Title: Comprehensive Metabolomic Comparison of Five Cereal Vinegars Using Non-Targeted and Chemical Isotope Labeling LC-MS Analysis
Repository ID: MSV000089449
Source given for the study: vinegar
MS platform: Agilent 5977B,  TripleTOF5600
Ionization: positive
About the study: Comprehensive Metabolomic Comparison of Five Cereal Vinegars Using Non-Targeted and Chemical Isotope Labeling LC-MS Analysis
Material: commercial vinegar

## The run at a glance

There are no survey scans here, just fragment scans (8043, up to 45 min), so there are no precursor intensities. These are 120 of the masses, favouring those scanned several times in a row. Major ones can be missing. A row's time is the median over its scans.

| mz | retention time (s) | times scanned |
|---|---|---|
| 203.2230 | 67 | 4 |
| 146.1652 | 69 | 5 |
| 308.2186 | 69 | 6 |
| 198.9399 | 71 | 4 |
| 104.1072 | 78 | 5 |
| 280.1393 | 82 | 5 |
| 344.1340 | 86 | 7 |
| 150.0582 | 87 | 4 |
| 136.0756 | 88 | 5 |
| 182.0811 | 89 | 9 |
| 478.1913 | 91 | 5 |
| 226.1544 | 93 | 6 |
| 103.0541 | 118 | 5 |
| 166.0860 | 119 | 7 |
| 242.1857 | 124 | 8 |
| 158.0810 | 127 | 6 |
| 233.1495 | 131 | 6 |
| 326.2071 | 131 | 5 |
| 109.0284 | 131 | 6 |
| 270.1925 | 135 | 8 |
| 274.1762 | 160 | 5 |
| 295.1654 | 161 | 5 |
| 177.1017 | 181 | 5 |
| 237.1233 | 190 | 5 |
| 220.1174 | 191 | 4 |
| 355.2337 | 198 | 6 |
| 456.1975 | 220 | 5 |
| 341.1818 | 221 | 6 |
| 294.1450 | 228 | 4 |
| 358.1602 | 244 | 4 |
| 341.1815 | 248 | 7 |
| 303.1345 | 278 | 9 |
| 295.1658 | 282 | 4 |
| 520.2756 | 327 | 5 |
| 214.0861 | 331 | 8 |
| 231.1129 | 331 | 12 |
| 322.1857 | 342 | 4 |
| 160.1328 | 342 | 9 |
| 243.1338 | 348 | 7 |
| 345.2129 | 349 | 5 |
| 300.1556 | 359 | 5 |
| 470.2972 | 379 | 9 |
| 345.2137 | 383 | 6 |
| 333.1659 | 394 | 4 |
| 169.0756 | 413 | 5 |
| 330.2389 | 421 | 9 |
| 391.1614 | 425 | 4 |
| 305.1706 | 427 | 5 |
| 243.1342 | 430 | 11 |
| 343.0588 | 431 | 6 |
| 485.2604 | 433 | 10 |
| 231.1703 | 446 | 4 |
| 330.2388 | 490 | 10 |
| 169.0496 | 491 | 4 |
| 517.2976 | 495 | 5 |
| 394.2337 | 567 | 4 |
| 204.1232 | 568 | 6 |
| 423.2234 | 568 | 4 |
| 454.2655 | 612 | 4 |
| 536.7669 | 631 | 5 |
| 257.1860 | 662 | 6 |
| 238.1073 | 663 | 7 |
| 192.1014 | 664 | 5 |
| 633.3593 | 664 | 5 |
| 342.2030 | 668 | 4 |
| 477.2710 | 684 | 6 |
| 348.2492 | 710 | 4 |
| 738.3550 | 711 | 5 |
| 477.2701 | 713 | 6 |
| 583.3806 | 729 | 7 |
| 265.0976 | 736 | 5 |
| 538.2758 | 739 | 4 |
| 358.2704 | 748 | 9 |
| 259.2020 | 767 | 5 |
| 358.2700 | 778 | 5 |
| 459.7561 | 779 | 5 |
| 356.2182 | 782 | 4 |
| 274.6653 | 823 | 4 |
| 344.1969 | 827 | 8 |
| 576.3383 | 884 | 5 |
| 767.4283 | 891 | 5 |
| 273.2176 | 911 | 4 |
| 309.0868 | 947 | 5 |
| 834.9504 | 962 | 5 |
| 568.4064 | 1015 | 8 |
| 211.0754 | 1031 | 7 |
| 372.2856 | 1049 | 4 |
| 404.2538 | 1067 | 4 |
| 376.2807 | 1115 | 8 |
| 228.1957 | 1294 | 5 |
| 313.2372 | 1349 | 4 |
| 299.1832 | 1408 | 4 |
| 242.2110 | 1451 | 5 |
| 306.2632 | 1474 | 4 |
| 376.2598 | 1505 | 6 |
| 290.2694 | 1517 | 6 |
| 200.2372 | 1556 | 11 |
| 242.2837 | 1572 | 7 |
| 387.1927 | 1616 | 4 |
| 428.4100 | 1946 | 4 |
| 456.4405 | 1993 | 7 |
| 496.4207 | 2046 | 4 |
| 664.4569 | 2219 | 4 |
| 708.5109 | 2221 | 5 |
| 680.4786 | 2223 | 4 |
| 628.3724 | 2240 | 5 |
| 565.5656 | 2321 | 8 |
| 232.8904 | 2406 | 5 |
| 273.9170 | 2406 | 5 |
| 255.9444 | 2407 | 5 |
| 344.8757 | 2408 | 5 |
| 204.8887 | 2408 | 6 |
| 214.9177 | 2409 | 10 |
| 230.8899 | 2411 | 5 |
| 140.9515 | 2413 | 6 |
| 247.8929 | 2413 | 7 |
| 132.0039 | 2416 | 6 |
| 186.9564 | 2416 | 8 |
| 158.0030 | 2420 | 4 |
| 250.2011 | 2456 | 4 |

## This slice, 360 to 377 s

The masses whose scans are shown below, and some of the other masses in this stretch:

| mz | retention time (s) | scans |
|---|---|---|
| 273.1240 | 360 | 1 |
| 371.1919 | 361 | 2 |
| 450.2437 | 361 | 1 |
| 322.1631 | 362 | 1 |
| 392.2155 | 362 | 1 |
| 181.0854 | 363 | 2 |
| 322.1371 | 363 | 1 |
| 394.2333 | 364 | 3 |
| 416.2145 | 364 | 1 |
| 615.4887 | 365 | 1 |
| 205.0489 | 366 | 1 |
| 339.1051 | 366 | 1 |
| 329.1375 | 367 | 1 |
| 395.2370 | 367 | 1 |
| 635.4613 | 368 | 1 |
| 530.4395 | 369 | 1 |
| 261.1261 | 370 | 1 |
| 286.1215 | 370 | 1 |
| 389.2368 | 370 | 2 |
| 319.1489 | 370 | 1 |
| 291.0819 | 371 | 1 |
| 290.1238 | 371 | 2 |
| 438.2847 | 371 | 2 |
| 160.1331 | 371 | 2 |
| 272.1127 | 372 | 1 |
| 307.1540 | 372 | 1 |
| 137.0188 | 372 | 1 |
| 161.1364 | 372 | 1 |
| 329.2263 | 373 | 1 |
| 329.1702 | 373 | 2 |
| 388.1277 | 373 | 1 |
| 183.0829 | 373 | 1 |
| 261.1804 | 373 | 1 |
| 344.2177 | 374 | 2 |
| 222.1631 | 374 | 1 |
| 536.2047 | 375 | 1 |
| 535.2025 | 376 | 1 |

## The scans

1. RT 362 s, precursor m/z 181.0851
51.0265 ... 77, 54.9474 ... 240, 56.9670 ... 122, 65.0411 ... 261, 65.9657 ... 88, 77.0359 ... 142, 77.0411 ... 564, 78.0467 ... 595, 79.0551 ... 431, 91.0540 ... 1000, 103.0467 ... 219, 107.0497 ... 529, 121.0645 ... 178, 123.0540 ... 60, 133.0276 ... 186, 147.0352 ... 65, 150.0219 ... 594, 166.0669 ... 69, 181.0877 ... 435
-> C10H13O3+; most likely C10H12O3 as [M+H]+. No structure assigned.
Assigned peaks:
- 181.0877 C10H13O3+ precursor
- 121.0645 C8H9O+ (C2H4O2 lost)
- 107.0497 C7H7O+ (C3H6O2 lost)
- 91.0540 C7H7+ (C3H6O3 lost)
- 79.0551 C6H7+
- 78.0467 C6H6+•

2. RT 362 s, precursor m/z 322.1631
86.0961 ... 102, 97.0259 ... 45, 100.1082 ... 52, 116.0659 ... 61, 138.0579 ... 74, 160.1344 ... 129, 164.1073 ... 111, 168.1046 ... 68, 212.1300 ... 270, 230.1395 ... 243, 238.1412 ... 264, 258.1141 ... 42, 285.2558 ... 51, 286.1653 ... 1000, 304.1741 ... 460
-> Small ions: 160.1344 C8H18NO2+, 86.0961 C5H12N+.

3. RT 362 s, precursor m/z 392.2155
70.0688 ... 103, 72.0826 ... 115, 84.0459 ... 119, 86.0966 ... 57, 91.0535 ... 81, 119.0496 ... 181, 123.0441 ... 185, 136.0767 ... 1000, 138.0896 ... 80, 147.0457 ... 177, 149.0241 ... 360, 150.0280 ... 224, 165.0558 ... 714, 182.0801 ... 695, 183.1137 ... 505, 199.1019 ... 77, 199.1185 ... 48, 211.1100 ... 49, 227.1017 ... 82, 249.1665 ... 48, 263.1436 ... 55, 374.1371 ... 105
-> Small ions: 136.0767 C8H10NO+, 91.0535 C7H7+, 86.0966 C5H12N+. Often a marker: 136.0767 (tyrosine immonium); isomers are possible.

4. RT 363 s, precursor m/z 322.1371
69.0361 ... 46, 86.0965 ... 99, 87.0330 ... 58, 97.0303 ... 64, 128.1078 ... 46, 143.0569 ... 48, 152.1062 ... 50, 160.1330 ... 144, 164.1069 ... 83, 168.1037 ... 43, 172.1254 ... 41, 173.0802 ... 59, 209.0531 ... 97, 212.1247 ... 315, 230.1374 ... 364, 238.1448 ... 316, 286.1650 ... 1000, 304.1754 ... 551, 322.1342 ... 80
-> Composition C13H21N3NaO5+; not identified further. This ion alone may not settle the call. Much of the strong signal is not assigned to this ion.

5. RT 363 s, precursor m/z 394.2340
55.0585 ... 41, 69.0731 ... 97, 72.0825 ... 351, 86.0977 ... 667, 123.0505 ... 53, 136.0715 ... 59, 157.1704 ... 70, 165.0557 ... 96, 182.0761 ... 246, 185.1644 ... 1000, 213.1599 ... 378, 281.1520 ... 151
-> [M+H]+ of C20H31N3O5; a weak lead is Leu-Val-Tyr, CC(C)CC(N)C(=O)NC(C(=O)NC(Cc1ccc(O)cc1)C(=O)O)C(C)C or something close to it. A better scan would help confirm this.
Assigned peaks:
- 281.1520 C17H19N3O+•
- 213.1599 C11H21N2O2+
- 185.1644 C10H21N2O+
- 165.0557 C9H9O3+
- 157.1704 C9H21N2+
- 136.0715 C3H10N3O3+

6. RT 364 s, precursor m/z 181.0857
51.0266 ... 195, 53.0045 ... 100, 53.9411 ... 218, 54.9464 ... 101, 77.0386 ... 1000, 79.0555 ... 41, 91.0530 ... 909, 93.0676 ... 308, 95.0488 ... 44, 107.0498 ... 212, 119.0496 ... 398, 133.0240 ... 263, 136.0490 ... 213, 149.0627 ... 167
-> C10H13O3+; most likely C10H12O3 as [M+H]+. No structure assigned.

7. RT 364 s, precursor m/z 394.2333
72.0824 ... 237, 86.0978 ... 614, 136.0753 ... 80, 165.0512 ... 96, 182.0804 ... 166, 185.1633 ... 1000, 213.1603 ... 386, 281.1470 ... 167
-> Composition C20H32N3O5+; not identified further. A better scan would help confirm this.

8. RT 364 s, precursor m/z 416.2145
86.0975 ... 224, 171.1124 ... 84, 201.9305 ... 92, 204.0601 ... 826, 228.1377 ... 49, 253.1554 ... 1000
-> Elutes with scan 5, and the two masses fit one molecule, C20H31N3O5, as [M+H]+ there and [M+Na]+ here. [M+Na]+ of C20H31N3O5; a weak lead is Leu-Val-Tyr, CC(C)CC(N)C(=O)NC(C(=O)NC(Cc1ccc(O)cc1)C(=O)O)C(C)C or something close to it. This ion alone may not settle the call.
Assigned peaks:
- 228.1377 C15H18NO+
- 204.0601 C4H11N3NaO5+
- 171.1124 C8H15N2O2+
- 86.0975 C5H12N+

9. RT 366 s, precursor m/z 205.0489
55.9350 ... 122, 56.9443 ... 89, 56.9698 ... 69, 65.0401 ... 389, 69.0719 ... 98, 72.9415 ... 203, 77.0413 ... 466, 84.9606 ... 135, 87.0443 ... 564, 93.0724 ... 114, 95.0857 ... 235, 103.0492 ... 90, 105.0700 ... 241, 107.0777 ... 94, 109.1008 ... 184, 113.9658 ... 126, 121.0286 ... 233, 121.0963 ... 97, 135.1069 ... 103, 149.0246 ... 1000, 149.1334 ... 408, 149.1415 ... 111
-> Ion formula probably C11H9O4+. Much of the strong signal is not assigned to this ion.

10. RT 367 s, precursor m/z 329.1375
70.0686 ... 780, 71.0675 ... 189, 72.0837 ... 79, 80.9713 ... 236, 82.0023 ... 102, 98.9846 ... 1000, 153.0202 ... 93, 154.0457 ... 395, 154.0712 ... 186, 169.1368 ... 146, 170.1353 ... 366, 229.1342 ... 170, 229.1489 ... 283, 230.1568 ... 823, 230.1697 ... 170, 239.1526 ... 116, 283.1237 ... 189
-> Ion formula probably C19H21O5+. The call may need more than this one scan. Much of the strong signal is not assigned to this ion.

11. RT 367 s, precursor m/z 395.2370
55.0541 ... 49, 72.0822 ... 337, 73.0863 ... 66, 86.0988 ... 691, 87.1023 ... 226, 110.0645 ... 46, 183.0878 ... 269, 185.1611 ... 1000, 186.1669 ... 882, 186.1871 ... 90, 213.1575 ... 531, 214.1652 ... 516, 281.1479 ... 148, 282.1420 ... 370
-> Composition C20H32N3O5+; not identified further. The selected precursor is its M+1 isotope peak.

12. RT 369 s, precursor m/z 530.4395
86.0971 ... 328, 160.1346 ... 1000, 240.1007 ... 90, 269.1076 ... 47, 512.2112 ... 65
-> Ion formula probably C30H60NO6+.

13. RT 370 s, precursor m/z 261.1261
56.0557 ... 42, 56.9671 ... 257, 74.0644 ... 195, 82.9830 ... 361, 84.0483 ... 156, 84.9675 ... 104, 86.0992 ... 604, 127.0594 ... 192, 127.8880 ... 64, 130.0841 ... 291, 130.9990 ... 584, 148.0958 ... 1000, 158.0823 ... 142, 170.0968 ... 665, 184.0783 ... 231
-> Small ions: 158.0823 C7H12NO3+.

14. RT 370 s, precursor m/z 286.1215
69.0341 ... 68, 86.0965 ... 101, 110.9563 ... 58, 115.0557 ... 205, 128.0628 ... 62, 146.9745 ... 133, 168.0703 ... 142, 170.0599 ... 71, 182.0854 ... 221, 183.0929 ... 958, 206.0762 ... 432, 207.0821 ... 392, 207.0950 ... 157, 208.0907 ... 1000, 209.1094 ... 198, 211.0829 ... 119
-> Ranked ion formulas (unconfirmed): C12H20N3O3S+, score 0.65. The first would be C12H19N3O3S as [M+H]+. Assuming C12H20N3O3S+: assigned ions: 208.0907 C10H14N3S+, 207.0950 C11H15N2S+, 183.0929 C12H11N2+, 182.0854 C6H16NO3S+, 86.0965 C5H12N+, 69.0341 C4H5O+.

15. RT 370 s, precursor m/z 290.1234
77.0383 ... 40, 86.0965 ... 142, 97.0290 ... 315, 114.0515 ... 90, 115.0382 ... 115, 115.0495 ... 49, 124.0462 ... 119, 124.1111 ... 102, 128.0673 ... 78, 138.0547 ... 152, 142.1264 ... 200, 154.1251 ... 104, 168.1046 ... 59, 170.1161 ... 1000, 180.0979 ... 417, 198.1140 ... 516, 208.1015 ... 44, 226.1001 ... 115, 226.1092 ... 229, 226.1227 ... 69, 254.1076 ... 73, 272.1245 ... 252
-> Ion formula probably C12H20NO7+. A better scan would help confirm this.

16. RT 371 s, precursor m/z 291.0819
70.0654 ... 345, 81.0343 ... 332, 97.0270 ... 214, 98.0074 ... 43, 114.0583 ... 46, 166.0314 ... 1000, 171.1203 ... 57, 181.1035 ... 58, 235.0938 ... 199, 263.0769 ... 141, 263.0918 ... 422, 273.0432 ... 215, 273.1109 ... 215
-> Small ions: 81.0343 C5H5O+, 70.0654 C4H8N+. Often a marker: 70.0654 (proline immonium); isomers are possible.

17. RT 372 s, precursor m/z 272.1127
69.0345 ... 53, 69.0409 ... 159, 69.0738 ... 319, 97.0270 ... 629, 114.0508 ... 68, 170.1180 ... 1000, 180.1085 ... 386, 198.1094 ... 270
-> Composition C12H18NO6+; not identified further. This ion alone may not settle the call.

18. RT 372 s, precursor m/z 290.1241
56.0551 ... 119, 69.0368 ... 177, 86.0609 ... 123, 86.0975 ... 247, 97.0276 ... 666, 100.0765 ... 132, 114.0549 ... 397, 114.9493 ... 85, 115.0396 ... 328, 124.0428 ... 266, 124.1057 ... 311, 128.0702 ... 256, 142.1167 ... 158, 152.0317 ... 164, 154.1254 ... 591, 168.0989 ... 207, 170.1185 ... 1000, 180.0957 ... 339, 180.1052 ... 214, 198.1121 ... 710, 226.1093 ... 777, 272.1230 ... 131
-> C12H20NO7+; most likely C12H19NO7 as [M+H]+. No structure assigned. Likely class: Carboxylic acids and derivatives. A better scan would help confirm this.
Assigned peaks:
- 198.1121 C10H16NO3+ (C2H4O4 lost)
- 170.1185 C9H16NO2+
- 128.0702 C6H10NO2+
- 115.0396 C5H7O3+
- 114.0549 C5H8NO2+
- 100.0765 C5H10NO+
- 97.0276 C5H5O2+
- 86.0975 C5H12N+
- 86.0609 C4H8NO+

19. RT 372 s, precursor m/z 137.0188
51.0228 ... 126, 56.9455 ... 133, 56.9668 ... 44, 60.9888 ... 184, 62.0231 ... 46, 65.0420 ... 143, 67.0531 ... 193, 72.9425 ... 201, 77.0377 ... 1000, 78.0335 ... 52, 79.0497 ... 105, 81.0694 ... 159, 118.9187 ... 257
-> Small ions: 51.0228 C4H3+.

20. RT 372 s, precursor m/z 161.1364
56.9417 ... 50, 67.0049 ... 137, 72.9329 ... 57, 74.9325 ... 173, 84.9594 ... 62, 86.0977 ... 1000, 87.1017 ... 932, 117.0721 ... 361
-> Composition C8H18NO2+; not identified further. The selected precursor is its M+1 isotope peak.

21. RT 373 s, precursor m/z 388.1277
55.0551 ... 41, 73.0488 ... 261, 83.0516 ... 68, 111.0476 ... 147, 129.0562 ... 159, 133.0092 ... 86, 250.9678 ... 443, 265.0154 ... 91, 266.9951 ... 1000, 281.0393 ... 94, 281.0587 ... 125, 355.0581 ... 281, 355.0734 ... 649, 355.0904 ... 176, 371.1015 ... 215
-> Likely siloxane background ion.

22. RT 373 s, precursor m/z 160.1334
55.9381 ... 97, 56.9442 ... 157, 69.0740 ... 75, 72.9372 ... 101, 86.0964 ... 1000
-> Composition C8H18NO2+; not identified further. Likely class: Carboxylic acids and derivatives.
Assigned peaks:
- 86.0964 C5H12N+ (C3H6O2 lost)

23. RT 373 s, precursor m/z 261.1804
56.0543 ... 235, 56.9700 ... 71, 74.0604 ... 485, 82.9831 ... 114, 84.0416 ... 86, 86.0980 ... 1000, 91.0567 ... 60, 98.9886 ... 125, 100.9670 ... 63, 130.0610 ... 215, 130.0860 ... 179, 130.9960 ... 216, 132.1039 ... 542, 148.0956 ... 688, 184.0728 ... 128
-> Ion formula probably C12H25N2O4+. A better scan would help confirm this. Much of the strong signal is not assigned to this ion.

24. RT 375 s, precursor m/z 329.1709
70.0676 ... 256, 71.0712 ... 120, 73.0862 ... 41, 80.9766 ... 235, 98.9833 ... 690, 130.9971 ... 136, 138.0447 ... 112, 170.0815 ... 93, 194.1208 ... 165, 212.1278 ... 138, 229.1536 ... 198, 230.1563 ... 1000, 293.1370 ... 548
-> Ion formula probably C18H26NaO4+. This ion alone may not settle the call. Much of the strong signal is not assigned to this ion.

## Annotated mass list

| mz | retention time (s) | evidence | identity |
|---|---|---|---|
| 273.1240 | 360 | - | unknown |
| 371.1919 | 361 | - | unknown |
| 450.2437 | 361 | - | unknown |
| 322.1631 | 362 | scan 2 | unknown |
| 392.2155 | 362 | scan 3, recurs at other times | unknown (perhaps background, or a peak's tail) |
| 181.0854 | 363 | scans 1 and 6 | probably C10H12O3 [M+H]+ |
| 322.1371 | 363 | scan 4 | probably C13H21N3NaO5+ (the spectrum may be mixed) |
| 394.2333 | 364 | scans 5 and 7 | tentatively Leu-Val-Tyr or an isomer, C20H31N3O5 [M+H]+ |
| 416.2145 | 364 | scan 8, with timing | probably [M+Na]+ of the molecule that gives 394.2333 (tentatively Leu-Val-Tyr or an isomer) |
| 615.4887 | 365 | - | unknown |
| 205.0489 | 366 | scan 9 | tentatively C11H9O4+ (the spectrum may be mixed) |
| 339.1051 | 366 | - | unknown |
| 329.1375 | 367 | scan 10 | tentatively C19H21O5+ (the spectrum may be mixed) |
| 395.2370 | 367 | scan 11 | perhaps an isotope peak of C20H32N3O5+ |
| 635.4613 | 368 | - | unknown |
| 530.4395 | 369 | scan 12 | tentatively C30H60NO6+ |
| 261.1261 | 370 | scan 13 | unknown |
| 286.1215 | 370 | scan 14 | unknown |
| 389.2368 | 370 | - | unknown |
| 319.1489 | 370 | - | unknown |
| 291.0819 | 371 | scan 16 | unknown |
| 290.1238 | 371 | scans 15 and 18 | probably C12H19NO7 [M+H]+ |
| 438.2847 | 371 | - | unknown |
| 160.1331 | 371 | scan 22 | C8H18NO2+ |
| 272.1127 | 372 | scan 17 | probably C12H18NO6+ |
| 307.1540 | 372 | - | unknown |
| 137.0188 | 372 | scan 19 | unknown |
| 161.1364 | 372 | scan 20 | perhaps an isotope peak of C8H18NO2+ |
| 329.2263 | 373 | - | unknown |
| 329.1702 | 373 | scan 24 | tentatively C18H26NaO4+ (the spectrum may be mixed) |
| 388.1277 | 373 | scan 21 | probably a siloxane background ion |
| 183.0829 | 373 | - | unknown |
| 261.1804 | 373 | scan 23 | tentatively C12H25N2O4+ (the spectrum may be mixed) |
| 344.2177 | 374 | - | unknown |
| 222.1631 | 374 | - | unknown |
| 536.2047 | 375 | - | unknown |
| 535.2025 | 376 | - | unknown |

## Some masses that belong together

- At 364 s, 2 masses probably come from one molecule, tentatively Leu-Val-Tyr or an isomer (C20H31N3O5): 394.2333 [M+H]+ and 416.2145 [M+Na]+.